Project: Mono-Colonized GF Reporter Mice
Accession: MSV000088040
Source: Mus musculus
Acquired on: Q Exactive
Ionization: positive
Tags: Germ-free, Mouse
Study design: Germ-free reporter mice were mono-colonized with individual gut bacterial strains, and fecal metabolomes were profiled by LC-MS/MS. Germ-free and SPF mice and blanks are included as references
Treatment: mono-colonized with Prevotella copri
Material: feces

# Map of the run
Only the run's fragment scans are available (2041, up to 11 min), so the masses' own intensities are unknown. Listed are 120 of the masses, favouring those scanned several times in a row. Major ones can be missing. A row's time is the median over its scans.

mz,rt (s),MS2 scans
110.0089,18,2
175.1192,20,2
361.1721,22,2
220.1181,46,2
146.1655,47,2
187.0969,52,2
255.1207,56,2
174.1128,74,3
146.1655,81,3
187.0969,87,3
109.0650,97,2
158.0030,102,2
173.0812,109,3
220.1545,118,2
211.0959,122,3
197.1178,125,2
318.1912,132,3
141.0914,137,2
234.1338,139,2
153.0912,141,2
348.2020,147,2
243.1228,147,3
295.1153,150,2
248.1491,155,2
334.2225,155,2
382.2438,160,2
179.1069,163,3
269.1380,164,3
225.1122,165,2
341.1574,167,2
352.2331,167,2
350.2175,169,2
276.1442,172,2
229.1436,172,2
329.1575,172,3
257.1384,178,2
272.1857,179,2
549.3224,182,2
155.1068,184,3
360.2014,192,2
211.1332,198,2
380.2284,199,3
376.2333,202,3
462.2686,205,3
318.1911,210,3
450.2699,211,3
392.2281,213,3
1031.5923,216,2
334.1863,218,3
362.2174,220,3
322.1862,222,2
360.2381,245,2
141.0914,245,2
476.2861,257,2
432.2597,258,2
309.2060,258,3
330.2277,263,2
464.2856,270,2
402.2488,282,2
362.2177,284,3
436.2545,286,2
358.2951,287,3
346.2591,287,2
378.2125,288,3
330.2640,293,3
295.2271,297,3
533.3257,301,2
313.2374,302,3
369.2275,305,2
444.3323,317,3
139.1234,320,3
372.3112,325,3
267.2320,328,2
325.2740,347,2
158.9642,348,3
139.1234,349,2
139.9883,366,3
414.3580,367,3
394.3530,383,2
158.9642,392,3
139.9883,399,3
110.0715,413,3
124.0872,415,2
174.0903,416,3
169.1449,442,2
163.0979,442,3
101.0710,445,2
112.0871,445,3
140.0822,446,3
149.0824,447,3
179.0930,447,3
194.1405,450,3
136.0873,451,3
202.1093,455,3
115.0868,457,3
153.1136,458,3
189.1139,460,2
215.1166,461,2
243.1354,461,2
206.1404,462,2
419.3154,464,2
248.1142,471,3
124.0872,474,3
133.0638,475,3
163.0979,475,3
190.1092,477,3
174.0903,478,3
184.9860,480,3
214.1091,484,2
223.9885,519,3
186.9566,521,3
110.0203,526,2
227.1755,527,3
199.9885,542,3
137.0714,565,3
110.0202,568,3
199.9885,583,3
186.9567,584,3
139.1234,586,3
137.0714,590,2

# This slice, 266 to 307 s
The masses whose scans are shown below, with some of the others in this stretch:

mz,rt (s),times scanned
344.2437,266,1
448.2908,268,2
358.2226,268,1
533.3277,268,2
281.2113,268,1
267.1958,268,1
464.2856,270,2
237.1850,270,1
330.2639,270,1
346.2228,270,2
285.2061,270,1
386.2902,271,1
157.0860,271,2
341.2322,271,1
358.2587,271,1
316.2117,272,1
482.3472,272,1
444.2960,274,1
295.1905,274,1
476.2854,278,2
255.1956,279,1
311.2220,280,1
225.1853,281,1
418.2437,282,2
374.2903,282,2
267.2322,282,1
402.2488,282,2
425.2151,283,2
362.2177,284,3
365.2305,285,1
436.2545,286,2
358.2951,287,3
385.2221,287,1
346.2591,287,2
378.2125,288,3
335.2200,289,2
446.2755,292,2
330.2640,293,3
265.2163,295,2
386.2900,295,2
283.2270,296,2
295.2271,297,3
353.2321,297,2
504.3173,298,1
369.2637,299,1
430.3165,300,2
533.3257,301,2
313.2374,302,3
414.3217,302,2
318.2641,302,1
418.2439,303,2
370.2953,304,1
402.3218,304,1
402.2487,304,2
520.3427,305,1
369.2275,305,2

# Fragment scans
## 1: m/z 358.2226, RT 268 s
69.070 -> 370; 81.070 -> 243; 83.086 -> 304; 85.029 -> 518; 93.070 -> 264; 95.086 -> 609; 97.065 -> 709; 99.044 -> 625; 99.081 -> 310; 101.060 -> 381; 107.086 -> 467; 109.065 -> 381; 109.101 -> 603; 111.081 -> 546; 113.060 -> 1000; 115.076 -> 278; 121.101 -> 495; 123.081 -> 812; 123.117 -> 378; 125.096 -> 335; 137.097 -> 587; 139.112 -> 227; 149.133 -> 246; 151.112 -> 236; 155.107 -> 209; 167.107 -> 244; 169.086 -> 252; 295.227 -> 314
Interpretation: Ion formula probably C18H32NO6+. (p = 0.89).
Peak assignments: 69.070: C5H9+ | 81.070: C6H9+ | 83.086: C6H11+ | 85.029: C4H5O2+ | 93.070: C7H9+ | 95.086: C7H11+ | 97.065: C6H9O+ | 99.044: C5H7O2+ | 99.081: C6H11O+ | 101.060: C5H9O2+ | 107.086: C8H11+ | 109.065: C7H9O+ | 109.101: C8H13+ | 111.081: C7H11O+ | 113.060: C6H9O2+ | 115.076: C6H11O2+ | 123.117: C9H15+ | 125.096: C8H13O+ | 139.112: C9H15O+ | 149.133: C11H17+ | 151.112: C10H15O+ | 155.107: C9H15O2+ | 167.107: C10H15O2+ (loss of C8H17NO4) | 169.086: C9H13O3+ (loss of C9H19NO3)

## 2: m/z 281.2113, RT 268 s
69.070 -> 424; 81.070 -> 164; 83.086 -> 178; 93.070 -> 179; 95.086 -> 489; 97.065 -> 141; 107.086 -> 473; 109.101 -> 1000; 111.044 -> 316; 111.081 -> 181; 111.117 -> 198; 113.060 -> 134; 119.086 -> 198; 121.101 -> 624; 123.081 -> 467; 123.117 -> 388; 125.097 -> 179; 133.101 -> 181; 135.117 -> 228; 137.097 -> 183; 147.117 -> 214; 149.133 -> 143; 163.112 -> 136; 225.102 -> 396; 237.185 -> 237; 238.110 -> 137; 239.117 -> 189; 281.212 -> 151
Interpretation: Ion formula C17H29O3+; adduct and structure open. (p = 1.00).
Peak assignments: 69.070: C5H9+ | 81.070: C6H9+ | 83.086: C6H11+ (loss of C11H18O3) | 93.070: C7H9+ (loss of C10H20O3) | 95.086: C7H11+ (loss of C10H18O3) | 97.065: C6H9O+ (loss of C11H20O2) | 107.086: C8H11+ (loss of C9H18O3) | 109.101: C8H13+ (loss of C9H16O3) | 111.044: C6H7O2+ (loss of C11H22O) | 111.081: C7H11O+ (loss of C10H18O2) | 111.117: C8H15+ (loss of C9H14O3) | 113.060: C6H9O2+ (loss of C11H20O) | 119.086: C9H11+ (loss of C8H18O3) | 123.117: C9H15+ (loss of C8H14O3) | 125.097: C8H13O+ (loss of C9H16O2) | 133.101: C10H13+ (loss of C7H16O3) | 135.117: C10H15+ (loss of C7H14O3) | 147.117: C11H15+ (loss of C6H14O3) | 149.133: C11H17+ (loss of C6H12O3) | 163.112: C11H15O+ (loss of C6H14O2) | 237.185: C15H25O2+ (loss of C2H4O) | 281.212: C17H29O3+ (precursor)

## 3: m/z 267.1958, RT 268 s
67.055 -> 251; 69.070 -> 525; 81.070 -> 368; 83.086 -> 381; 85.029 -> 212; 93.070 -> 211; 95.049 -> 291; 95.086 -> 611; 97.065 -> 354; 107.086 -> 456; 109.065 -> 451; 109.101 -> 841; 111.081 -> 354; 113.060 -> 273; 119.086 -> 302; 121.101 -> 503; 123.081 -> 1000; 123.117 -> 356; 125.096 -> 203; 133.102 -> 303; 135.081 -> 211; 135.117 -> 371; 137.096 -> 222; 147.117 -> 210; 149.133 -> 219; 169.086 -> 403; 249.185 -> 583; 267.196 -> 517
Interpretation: Ion formula C16H27O3+; adduct and structure open. (p = 0.97).
Peak assignments: 67.055: C5H7+ | 69.070: C5H9+ (loss of C11H18O3) | 81.070: C6H9+ (loss of C10H18O3) | 83.086: C6H11+ (loss of C10H16O3) | 85.029: C4H5O2+ (loss of C12H22O) | 93.070: C7H9+ (loss of C9H18O3) | 95.049: C6H7O+ (loss of C10H20O2) | 95.086: C7H11+ (loss of C9H16O3) | 97.065: C6H9O+ (loss of C10H18O2) | 107.086: C8H11+ (loss of C8H16O3) | 109.065: C7H9O+ (loss of C9H18O2) | 109.101: C8H13+ (loss of C8H14O3) | 111.081: C7H11O+ (loss of C9H16O2) | 113.060: C6H9O2+ (loss of C10H18O) | 119.086: C9H11+ (loss of C7H16O3) | 123.117: C9H15+ (loss of C7H12O3) | 125.096: C8H13O+ (loss of C8H14O2) | 133.102: C10H13+ (loss of C6H14O3) | 135.081: C9H11O+ (loss of C7H16O2) | 135.117: C10H15+ (loss of C6H12O3) | 147.117: C11H15+ (loss of C5H12O3) | 149.133: C11H17+ (loss of C5H10O3) | 169.086: C9H13O3+ (loss of C7H14) | 249.185: C16H25O2+ (loss of H2O) | 267.196: C16H27O3+ (precursor)

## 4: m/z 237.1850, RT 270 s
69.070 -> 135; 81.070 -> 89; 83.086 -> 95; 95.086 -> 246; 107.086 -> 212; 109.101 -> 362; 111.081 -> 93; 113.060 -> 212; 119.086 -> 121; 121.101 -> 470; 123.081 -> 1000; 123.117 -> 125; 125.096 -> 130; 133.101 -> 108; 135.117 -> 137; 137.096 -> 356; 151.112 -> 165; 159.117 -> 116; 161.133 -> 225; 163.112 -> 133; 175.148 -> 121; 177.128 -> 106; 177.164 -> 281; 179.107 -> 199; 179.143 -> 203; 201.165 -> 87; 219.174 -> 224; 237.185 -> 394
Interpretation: Ion formula C15H25O2+; adduct and structure open. (p = 1.00).
Peak assignments: 69.070: C5H9+ (loss of C10H16O2) | 81.070: C6H9+ (loss of C9H16O2) | 83.086: C6H11+ (loss of C9H14O2) | 95.086: C7H11+ (loss of C8H14O2) | 107.086: C8H11+ (loss of C7H14O2) | 109.101: C8H13+ (loss of C7H12O2) | 111.081: C7H11O+ (loss of C8H14O) | 113.060: C6H9O2+ (loss of C9H16) | 119.086: C9H11+ (loss of C6H14O2) | 123.117: C9H15+ (loss of C6H10O2) | 125.096: C8H13O+ (loss of C7H12O) | 133.101: C10H13+ (loss of C5H12O2) | 135.117: C10H15+ (loss of C5H10O2) | 151.112: C10H15O+ (loss of C5H10O) | 159.117: C12H15+ | 161.133: C12H17+ (loss of C3H8O2) | 163.112: C11H15O+ (loss of C4H10O) | 175.148: C13H19+ (loss of C2H6O2) | 177.128: C12H17O+ (loss of C3H8O) | 177.164: C13H21+ (loss of C2H4O2) | 179.107: C11H15O2+ (loss of C4H10) | 179.143: C12H19O+ (loss of C3H6O) | 201.165: C15H21+ (loss of 2 H2O) | 219.174: C15H23O+ (loss of H2O) | 237.185: C15H25O2+ (precursor)

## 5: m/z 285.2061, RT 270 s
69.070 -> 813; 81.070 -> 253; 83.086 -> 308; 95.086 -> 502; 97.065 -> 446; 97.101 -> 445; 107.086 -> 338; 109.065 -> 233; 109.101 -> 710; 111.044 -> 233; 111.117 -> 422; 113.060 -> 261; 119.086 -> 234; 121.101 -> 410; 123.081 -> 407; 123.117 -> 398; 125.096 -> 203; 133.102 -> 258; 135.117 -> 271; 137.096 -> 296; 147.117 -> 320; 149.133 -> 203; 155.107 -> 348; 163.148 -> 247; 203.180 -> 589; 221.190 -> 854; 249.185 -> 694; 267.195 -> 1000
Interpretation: Ion formula C16H29O4+; adduct and structure open. (p = 0.99).
Peak assignments: 69.070: C5H9+ | 81.070: C6H9+ | 83.086: C6H11+ | 95.086: C7H11+ (loss of C9H18O4) | 97.065: C6H9O+ (loss of C10H20O3) | 97.101: C7H13+ (loss of C9H16O4) | 107.086: C8H11+ (loss of C8H18O4) | 109.065: C7H9O+ (loss of C9H20O3) | 109.101: C8H13+ (loss of C8H16O4) | 111.044: C6H7O2+ (loss of C10H22O2) | 111.117: C8H15+ (loss of C8H14O4) | 113.060: C6H9O2+ (loss of C10H20O2) | 119.086: C9H11+ | 123.117: C9H15+ (loss of C7H14O4) | 125.096: C8H13O+ (loss of C8H16O3) | 133.102: C10H13+ | 135.117: C10H15+ (loss of C6H14O4) | 147.117: C11H15+ | 149.133: C11H17+ (loss of C5H12O4) | 155.107: C9H15O2+ (loss of C7H14O2) | 163.148: C12H19+ (loss of C4H10O4) | 203.180: C15H23+ | 221.190: C15H25O+ (loss of CH2O2 + H2O) | 249.185: C16H25O2+ (loss of 2 H2O) | 267.195: C16H27O3+ (loss of H2O)

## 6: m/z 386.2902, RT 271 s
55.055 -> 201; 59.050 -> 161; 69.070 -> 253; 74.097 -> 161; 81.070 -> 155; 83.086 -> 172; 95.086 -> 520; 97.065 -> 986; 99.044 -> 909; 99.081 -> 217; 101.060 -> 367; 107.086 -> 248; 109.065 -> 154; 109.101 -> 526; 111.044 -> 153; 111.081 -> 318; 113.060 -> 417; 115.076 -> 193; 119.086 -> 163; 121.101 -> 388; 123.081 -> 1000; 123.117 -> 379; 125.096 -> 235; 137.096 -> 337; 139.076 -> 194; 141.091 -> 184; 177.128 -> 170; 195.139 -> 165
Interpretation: Ion formula C21H40NO5+; adduct and structure open. (p = 0.99).
Peak assignments: 55.055: C4H7+ | 59.050: C3H7O+ | 69.070: C5H9+ | 81.070: C6H9+ | 83.086: C6H11+ | 95.086: C7H11+ | 97.065: C6H9O+ | 99.044: C5H7O2+ | 99.081: C6H11O+ | 101.060: C5H9O2+ | 107.086: C8H11+ | 109.065: C7H9O+ | 109.101: C8H13+ | 111.044: C6H7O2+ | 111.081: C7H11O+ | 113.060: C6H9O2+ | 115.076: C6H11O2+ | 119.086: C9H11+ | 123.117: C9H15+ | 125.096: C8H13O+ | 139.076: C8H11O2+ | 141.091: C8H13O2+ | 177.128: C12H17O+ | 195.139: C12H19O2+ (loss of C9H21NO3)

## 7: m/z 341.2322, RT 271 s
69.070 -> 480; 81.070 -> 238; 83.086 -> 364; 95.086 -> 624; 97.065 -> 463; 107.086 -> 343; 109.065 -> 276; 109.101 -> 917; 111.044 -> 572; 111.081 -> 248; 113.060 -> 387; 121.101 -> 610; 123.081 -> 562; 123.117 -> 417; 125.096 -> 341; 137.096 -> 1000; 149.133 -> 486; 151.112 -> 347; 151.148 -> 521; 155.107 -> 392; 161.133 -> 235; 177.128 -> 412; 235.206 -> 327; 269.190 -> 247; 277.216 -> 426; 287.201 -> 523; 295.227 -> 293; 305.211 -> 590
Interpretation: Ion formula C19H33O5+; adduct and structure open. (p = 0.99).
Peak assignments: 69.070: C5H9+ | 81.070: C6H9+ | 83.086: C6H11+ | 95.086: C7H11+ | 97.065: C6H9O+ | 107.086: C8H11+ | 109.065: C7H9O+ | 109.101: C8H13+ | 111.044: C6H7O2+ | 111.081: C7H11O+ | 113.060: C6H9O2+ | 123.117: C9H15+ | 125.096: C8H13O+ | 149.133: C11H17+ (loss of C8H16O5) | 151.112: C10H15O+ (loss of C9H18O4) | 151.148: C11H19+ (loss of C8H14O5) | 155.107: C9H15O2+ (loss of C10H18O3) | 161.133: C12H17+ (loss of C7H16O5) | 177.128: C12H17O+ (loss of C7H16O4) | 235.206: C16H27O+ (loss of C3H6O4) | 269.190: C19H25O+ | 277.216: C18H29O2+ (loss of CH2O2 + H2O) | 287.201: C19H27O2+ (loss of 3 H2O) | 295.227: C18H31O3+ (loss of CH2O2) | 305.211: C19H29O3+ (loss of 2 H2O)

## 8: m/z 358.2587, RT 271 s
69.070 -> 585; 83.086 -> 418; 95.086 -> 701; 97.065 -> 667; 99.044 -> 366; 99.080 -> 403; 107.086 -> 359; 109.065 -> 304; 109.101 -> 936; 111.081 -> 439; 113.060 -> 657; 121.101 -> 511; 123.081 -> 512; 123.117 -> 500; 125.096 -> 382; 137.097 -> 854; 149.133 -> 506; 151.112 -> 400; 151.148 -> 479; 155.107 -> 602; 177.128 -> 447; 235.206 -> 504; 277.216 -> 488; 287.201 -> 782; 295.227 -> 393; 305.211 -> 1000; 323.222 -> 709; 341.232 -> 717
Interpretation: Ion formula C19H36NO5+; adduct and structure open. (p = 1.00).
Peak assignments: 69.070: C5H9+ | 83.086: C6H11+ | 95.086: C7H11+ | 97.065: C6H9O+ | 99.044: C5H7O2+ | 99.080: C6H11O+ | 107.086: C8H11+ | 109.065: C7H9O+ | 109.101: C8H13+ | 111.081: C7H11O+ | 113.060: C6H9O2+ | 123.117: C9H15+ | 125.096: C8H13O+ | 149.133: C11H17+ | 151.112: C10H15O+ | 151.148: C11H19+ | 155.107: C9H15O2+ | 177.128: C12H17O+ | 235.206: C16H27O+ (loss of C3H9NO4) | 277.216: C18H29O2+ | 287.201: C19H27O2+ | 295.227: C18H31O3+ (loss of CH5NO2) | 305.211: C19H29O3+ (loss of 2 H2O + NH3) | 323.222: C19H31O4+ (loss of H2O + NH3) | 341.232: C19H33O5+ (loss of NH3)

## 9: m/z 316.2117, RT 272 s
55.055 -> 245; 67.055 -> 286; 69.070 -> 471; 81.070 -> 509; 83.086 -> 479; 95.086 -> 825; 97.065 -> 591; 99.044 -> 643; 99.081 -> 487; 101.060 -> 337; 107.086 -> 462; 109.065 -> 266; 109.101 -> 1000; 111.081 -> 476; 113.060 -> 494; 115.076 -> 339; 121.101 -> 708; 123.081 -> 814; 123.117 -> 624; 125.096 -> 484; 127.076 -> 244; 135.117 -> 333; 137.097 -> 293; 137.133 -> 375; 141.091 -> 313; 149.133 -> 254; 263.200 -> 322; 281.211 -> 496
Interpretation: Ion formula probably C16H30NO5+. (p = 0.88).
Peak assignments: 55.055: C4H7+ | 67.055: C5H7+ | 69.070: C5H9+ | 81.070: C6H9+ | 83.086: C6H11+ | 95.086: C7H11+ | 97.065: C6H9O+ | 99.044: C5H7O2+ | 99.081: C6H11O+ | 101.060: C5H9O2+ | 107.086: C8H11+ | 109.065: C7H9O+ | 109.101: C8H13+ | 111.081: C7H11O+ | 113.060: C6H9O2+ | 115.076: C6H11O2+ | 123.117: C9H15+ (loss of C7H15NO5) | 125.096: C8H13O+ (loss of C8H17NO4) | 127.076: C7H11O2+ (loss of C9H19NO3) | 135.117: C10H15+ (loss of C6H15NO5) | 137.133: C10H17+ (loss of C6H13NO5) | 141.091: C8H13O2+ (loss of C8H17NO3) | 149.133: C11H17+ (loss of C5H13NO5)

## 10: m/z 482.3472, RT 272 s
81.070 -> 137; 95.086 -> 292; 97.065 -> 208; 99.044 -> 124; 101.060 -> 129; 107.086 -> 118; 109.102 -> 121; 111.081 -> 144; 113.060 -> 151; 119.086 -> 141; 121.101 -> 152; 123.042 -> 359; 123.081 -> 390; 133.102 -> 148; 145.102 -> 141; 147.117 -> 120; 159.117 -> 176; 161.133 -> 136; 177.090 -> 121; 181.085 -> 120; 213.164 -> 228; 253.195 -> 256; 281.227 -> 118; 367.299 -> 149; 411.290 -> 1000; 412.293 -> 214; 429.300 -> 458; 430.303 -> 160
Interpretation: Ion C27H48NO6+, likely [M+NH4]+ of C27H44O6; structure open. (p = 0.95).
Peak assignments: 81.070: C6H9+ | 95.086: C7H11+ | 97.065: C6H9O+ | 99.044: C5H7O2+ | 101.060: C5H9O2+ | 107.086: C8H11+ | 109.102: C8H13+ | 111.081: C7H11O+ | 113.060: C6H9O2+ | 119.086: C9H11+ | 133.102: C10H13+ | 145.102: C11H13+ | 147.117: C11H15+ | 159.117: C12H15+ | 161.133: C12H17+ | 213.164: C16H21+ | 253.195: C19H25+ | 367.299: C26H39O+ | 411.290: C27H39O3+ | 429.300: C27H41O4+ (loss of 2 H2O + NH3)

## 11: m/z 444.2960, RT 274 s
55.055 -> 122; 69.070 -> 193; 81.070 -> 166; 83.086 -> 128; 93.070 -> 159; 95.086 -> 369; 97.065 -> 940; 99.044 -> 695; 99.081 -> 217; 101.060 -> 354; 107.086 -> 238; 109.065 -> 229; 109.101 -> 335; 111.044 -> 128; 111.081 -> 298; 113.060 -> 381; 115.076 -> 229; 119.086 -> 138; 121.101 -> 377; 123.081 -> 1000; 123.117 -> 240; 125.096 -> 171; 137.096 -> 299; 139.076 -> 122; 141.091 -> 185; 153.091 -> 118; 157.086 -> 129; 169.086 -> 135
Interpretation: Ion formula probably C23H42NO7+. (p = 0.82).
Peak assignments: 55.055: C4H7+ | 69.070: C5H9+ | 81.070: C6H9+ | 83.086: C6H11+ | 93.070: C7H9+ | 95.086: C7H11+ | 97.065: C6H9O+ | 99.044: C5H7O2+ | 99.081: C6H11O+ | 101.060: C5H9O2+ | 107.086: C8H11+ | 109.065: C7H9O+ | 109.101: C8H13+ | 111.044: C6H7O2+ | 111.081: C7H11O+ | 113.060: C6H9O2+ | 115.076: C6H11O2+ | 119.086: C9H11+ | 123.117: C9H15+ | 125.096: C8H13O+ | 139.076: C8H11O2+ | 141.091: C8H13O2+ | 153.091: C9H13O2+ | 157.086: C8H13O3+ | 169.086: C9H13O3+

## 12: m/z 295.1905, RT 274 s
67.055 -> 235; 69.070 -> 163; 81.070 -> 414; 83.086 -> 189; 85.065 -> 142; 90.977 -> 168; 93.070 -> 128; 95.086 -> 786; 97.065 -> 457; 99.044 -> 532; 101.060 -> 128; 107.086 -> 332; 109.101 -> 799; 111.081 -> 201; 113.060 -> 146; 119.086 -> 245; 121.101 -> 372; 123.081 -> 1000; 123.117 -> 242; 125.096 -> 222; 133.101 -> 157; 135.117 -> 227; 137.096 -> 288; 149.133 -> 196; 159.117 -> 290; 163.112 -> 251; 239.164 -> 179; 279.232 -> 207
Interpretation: Ion formula C17H27O4+; adduct and structure open. (p = 0.99).
Peak assignments: 67.055: C5H7+ | 69.070: C5H9+ | 81.070: C6H9+ | 83.086: C6H11+ | 85.065: C5H9O+ | 93.070: C7H9+ | 95.086: C7H11+ | 97.065: C6H9O+ (loss of C11H18O3) | 99.044: C5H7O2+ (loss of C12H20O2) | 101.060: C5H9O2+ (loss of C12H18O2) | 107.086: C8H11+ (loss of C9H16O4) | 109.101: C8H13+ (loss of C9H14O4) | 111.081: C7H11O+ (loss of C10H16O3) | 113.060: C6H9O2+ (loss of C11H18O2) | 119.086: C9H11+ (loss of C8H16O4) | 123.117: C9H15+ (loss of C8H12O4) | 125.096: C8H13O+ (loss of C9H14O3) | 133.101: C10H13+ (loss of C7H14O4) | 135.117: C10H15+ (loss of C7H12O4) | 149.133: C11H17+ (loss of C6H10O4) | 159.117: C12H15+ (loss of C5H12O4) | 163.112: C11H15O+ (loss of C6H12O3) | 239.164: C14H23O3+ (loss of C3H4O)

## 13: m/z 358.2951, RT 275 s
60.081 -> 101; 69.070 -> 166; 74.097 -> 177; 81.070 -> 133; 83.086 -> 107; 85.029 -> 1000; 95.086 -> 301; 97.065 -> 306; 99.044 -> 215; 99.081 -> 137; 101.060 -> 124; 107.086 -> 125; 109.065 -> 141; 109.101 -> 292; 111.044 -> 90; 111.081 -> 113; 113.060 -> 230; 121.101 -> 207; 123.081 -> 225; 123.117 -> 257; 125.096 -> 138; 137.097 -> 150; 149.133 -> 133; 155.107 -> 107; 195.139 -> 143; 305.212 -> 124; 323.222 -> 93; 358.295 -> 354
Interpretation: Ion formula probably C20H40NO4+. (p = 0.60).
Peak assignments: 60.081: C3H10N+ | 69.070: C5H9+ | 74.097: C4H12N+ | 81.070: C6H9+ | 83.086: C6H11+ | 85.029: C4H5O2+ | 95.086: C7H11+ | 97.065: C6H9O+ | 99.044: C5H7O2+ | 99.081: C6H11O+ | 101.060: C5H9O2+ | 107.086: C8H11+ | 109.065: C7H9O+ | 109.101: C8H13+ | 111.044: C6H7O2+ | 111.081: C7H11O+ | 113.060: C6H9O2+ | 123.117: C9H15+ | 125.096: C8H13O+ | 149.133: C11H17+ | 155.107: C9H15O2+ | 195.139: C12H19O2+ | 358.295: C20H40NO4+ (precursor)

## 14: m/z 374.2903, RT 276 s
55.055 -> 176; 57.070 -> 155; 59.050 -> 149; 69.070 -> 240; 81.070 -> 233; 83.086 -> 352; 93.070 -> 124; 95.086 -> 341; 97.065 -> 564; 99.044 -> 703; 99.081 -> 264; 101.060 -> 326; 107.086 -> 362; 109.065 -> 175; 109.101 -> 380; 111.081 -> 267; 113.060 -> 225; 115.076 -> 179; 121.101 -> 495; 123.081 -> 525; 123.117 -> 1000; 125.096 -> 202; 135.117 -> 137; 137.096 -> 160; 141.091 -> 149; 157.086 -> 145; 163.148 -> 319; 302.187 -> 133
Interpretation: Ion formula C20H40NO5+; adduct and structure open. (p = 0.99).
Peak assignments: 55.055: C4H7+ | 57.070: C4H9+ | 59.050: C3H7O+ | 69.070: C5H9+ | 81.070: C6H9+ | 83.086: C6H11+ | 93.070: C7H9+ | 95.086: C7H11+ | 97.065: C6H9O+ | 99.044: C5H7O2+ | 99.081: C6H11O+ | 101.060: C5H9O2+ | 107.086: C8H11+ | 109.065: C7H9O+ | 109.101: C8H13+ | 111.081: C7H11O+ | 113.060: C6H9O2+ | 115.076: C6H11O2+ | 123.117: C9H15+ | 125.096: C8H13O+ | 135.117: C10H15+ | 141.091: C8H13O2+ | 157.086: C8H13O3+ | 163.148: C12H19+

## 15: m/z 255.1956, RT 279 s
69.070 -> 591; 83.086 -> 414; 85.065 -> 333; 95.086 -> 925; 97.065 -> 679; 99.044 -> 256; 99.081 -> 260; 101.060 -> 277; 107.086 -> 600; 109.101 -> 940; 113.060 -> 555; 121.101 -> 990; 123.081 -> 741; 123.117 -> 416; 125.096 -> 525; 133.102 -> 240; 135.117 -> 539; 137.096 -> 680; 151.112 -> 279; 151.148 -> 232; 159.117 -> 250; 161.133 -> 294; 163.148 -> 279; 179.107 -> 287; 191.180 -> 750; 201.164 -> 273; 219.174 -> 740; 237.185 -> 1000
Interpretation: Ion formula C15H27O3+; adduct and structure open. (p = 1.00).
Peak assignments: 69.070: C5H9+ (loss of C10H18O3) | 83.086: C6H11+ (loss of C9H16O3) | 85.065: C5H9O+ (loss of C10H18O2) | 95.086: C7H11+ (loss of C8H16O3) | 97.065: C6H9O+ (loss of C9H18O2) | 99.044: C5H7O2+ (loss of C10H20O) | 99.081: C6H11O+ (loss of C9H16O2) | 101.060: C5H9O2+ (loss of C10H18O) | 107.086: C8H11+ (loss of C7H16O3) | 109.101: C8H13+ (loss of C7H14O3) | 113.060: C6H9O2+ (loss of C9H18O) | 123.117: C9H15+ (loss of C6H12O3) | 125.096: C8H13O+ (loss of C7H14O2) | 133.102: C10H13+ | 135.117: C10H15+ (loss of C5H12O3) | 151.112: C10H15O+ (loss of C5H12O2) | 151.148: C11H19+ (loss of C4H8O3) | 159.117: C12H15+ | 161.133: C12H17+ | 163.148: C12H19+ (loss of C3H8O3) | 191.180: C14H23+ (loss of CH2O2 + H2O) | 201.164: C15H21+ (loss of 3 H2O) | 219.174: C15H23O+ (loss of 2 H2O) | 237.185: C15H25O2+ (loss of H2O)

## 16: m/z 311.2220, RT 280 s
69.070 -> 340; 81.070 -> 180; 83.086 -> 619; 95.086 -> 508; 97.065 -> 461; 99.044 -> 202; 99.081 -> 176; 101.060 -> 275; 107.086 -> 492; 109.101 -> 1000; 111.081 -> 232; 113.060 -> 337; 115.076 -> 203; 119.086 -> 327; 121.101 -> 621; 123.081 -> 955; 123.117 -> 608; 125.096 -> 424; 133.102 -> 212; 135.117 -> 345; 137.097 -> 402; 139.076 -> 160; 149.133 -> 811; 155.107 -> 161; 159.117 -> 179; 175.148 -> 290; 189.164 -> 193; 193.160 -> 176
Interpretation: Ion formula C18H31O4+; adduct and structure open. (p = 1.00).
Peak assignments: 69.070: C5H9+ | 81.070: C6H9+ | 83.086: C6H11+ | 95.086: C7H11+ | 97.065: C6H9O+ | 99.044: C5H7O2+ | 99.081: C6H11O+ | 101.060: C5H9O2+ | 107.086: C8H11+ | 109.101: C8H13+ | 111.081: C7H11O+ | 113.060: C6H9O2+ (loss of C12H22O2) | 115.076: C6H11O2+ (loss of C12H20O2) | 119.086: C9H11+ (loss of C9H20O4) | 123.117: C9H15+ (loss of C9H16O4) | 125.096: C8H13O+ (loss of C10H18O3) | 133.102: C10H13+ (loss of C8H18O4) | 135.117: C10H15+ (loss of C8H16O4) | 139.076: C8H11O2+ (loss of C10H20O2) | 149.133: C11H17+ (loss of C7H14O4) | 155.107: C9H15O2+ (loss of C9H16O2) | 159.117: C12H15+ | 175.148: C13H19+ (loss of C5H12O4) | 189.164: C14H21+ (loss of C4H10O4) | 193.160: C13H21O+ (loss of C5H10O3)

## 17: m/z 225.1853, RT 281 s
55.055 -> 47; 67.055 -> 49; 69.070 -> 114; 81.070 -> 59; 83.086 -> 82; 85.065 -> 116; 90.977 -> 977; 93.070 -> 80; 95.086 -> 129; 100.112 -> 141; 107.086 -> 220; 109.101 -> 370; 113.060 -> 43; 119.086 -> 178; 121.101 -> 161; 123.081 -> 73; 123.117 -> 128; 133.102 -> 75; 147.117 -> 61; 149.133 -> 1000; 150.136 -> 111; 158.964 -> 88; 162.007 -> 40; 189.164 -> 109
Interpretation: Ion C14H25O2+, likely [M+H]+ of C14H24O2; structure open. (p = 0.90).
Peak assignments: 55.055: C4H7+ (loss of C10H18O2) | 67.055: C5H7+ (loss of C9H18O2) | 69.070: C5H9+ (loss of C9H16O2) | 81.070: C6H9+ (loss of C8H16O2) | 83.086: C6H11+ (loss of C8H14O2) | 85.065: C5H9O+ (loss of C9H16O) | 93.070: C7H9+ (loss of C7H16O2) | 95.086: C7H11+ (loss of C7H14O2) | 107.086: C8H11+ (loss of C6H14O2) | 109.101: C8H13+ (loss of C6H12O2) | 113.060: C6H9O2+ (loss of C8H16) | 119.086: C9H11+ | 123.117: C9H15+ (loss of C5H10O2) | 147.117: C11H15+ | 149.133: C11H17+ (loss of C3H8O2) | 189.164: C14H21+ (loss of 2 H2O)

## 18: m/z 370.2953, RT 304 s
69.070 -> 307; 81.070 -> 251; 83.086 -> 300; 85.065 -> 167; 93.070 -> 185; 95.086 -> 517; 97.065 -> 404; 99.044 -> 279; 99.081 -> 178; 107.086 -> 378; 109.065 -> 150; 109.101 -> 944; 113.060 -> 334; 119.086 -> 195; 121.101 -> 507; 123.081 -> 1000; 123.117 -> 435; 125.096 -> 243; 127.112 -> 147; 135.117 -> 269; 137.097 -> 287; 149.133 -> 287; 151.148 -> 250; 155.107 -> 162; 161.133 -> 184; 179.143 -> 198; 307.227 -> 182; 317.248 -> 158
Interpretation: Ion formula C21H40NO4+; adduct and structure open. (p = 1.00).
Peak assignments: 69.070: C5H9+ | 81.070: C6H9+ | 83.086: C6H11+ | 85.065: C5H9O+ | 93.070: C7H9+ | 95.086: C7H11+ | 97.065: C6H9O+ | 99.044: C5H7O2+ | 99.081: C6H11O+ | 107.086: C8H11+ | 109.065: C7H9O+ | 109.101: C8H13+ | 113.060: C6H9O2+ | 119.086: C9H11+ | 123.117: C9H15+ | 125.096: C8H13O+ | 127.112: C8H15O+ | 135.117: C10H15+ | 149.133: C11H17+ | 151.148: C11H19+ | 155.107: C9H15O2+ | 161.133: C12H17+ | 179.143: C12H19O+ (loss of C9H21NO3) | 307.227: C19H31O3+ | 317.248: C21H33O2+ (loss of 2 H2O + NH3)

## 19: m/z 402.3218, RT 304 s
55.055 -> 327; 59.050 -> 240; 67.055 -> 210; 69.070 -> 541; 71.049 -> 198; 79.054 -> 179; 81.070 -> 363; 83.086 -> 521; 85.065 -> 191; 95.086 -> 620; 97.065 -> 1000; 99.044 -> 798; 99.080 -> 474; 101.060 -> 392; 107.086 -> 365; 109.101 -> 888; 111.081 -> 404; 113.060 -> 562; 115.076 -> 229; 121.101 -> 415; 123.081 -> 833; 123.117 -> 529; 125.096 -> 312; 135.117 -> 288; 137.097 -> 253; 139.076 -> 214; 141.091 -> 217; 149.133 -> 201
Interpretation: Ion formula probably C22H44NO5+. (p = 0.84).
Peak assignments: 55.055: C4H7+ | 59.050: C3H7O+ | 67.055: C5H7+ | 69.070: C5H9+ | 71.049: C4H7O+ | 79.054: C6H7+ | 81.070: C6H9+ | 83.086: C6H11+ | 85.065: C5H9O+ | 95.086: C7H11+ | 97.065: C6H9O+ | 99.044: C5H7O2+ | 99.080: C6H11O+ | 101.060: C5H9O2+ | 107.086: C8H11+ | 109.101: C8H13+ | 111.081: C7H11O+ | 113.060: C6H9O2+ | 115.076: C6H11O2+ | 123.117: C9H15+ | 125.096: C8H13O+ | 135.117: C10H15+ | 139.076: C8H11O2+ | 141.091: C8H13O2+ | 149.133: C11H17+

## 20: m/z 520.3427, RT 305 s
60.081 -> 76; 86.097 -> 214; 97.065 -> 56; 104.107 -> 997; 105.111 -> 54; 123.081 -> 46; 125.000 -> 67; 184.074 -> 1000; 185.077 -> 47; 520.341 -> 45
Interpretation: Ion formula C26H51NO7P+; adduct and structure open. (p = 1.00). Class: Glycerophospholipids.
Peak assignments: 60.081: C3H10N+ | 86.097: C5H12N+ | 97.065: C6H9O+ | 104.107: C5H14NO+ | 125.000: C2H6O4P+ | 184.074: C5H15NO4P+ | 520.341: C26H51NO7P+ (precursor)

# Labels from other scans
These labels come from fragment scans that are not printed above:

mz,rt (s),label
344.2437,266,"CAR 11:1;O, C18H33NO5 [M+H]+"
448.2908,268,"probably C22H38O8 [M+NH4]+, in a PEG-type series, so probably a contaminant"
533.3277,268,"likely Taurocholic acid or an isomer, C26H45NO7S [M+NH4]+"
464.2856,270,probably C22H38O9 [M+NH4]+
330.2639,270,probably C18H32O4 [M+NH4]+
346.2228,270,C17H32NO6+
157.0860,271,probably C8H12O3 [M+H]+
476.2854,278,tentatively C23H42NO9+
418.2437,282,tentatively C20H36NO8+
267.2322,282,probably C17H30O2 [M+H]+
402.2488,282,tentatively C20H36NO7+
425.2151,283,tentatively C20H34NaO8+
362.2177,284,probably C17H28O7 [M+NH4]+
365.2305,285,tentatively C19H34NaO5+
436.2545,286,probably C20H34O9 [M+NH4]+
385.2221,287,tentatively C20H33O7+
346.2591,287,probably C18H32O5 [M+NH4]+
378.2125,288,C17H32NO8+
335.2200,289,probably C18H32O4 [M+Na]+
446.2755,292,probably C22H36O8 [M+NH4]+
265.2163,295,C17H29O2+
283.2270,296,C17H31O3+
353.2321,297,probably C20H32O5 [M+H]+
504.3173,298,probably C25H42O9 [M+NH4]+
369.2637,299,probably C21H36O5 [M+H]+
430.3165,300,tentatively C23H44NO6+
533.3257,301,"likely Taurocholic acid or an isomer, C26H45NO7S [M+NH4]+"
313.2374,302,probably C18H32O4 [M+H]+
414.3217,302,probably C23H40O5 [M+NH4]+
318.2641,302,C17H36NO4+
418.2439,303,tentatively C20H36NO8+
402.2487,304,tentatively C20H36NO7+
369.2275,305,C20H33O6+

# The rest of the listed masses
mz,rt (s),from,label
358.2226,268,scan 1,tentatively C18H32NO6+
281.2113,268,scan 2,C17H29O3+
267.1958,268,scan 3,C16H27O3+
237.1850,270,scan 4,C15H25O2+
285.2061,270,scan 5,C16H29O4+
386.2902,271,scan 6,C21H40NO5+
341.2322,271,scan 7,C19H33O5+
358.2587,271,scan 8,C19H36NO5+
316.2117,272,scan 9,"tentatively C16H30NO5+, in a PEG-type series, so probably a contaminant"
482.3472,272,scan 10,probably C27H44O6 [M+NH4]+
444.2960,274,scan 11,tentatively C23H42NO7+
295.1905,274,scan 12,C17H27O4+
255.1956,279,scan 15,C15H27O3+
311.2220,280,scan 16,C18H31O4+
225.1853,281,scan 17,probably C14H24O2 [M+H]+
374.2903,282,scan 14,C20H40NO5+
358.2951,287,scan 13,tentatively C20H40NO4+
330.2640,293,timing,probably [M+NH4]+ of the molecule that gives 335.2200 (C18H32O4)
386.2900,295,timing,probably [M+NH4]+ of the molecule that gives 369.2637 (C21H36O5)
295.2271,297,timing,probably [M+H-H2O]+ of the molecule that gives 313.2374 (C18H32O4)
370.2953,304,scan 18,C21H40NO4+
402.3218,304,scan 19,tentatively C22H44NO5+
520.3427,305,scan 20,C26H51NO7P+

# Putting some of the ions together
- At 289 s, 2 masses probably come from one molecule, C18H32O4: 335.2200 [M+Na]+ and 330.2640 [M+NH4]+.
- At 299 s, 2 masses probably come from one molecule, C21H36O5: 369.2637 [M+H]+ and 386.2900 [M+NH4]+.
- At 302 s, 2 masses probably come from one molecule, C18H32O4: 313.2374 [M+H]+ and 295.2271 [M+H-H2O]+.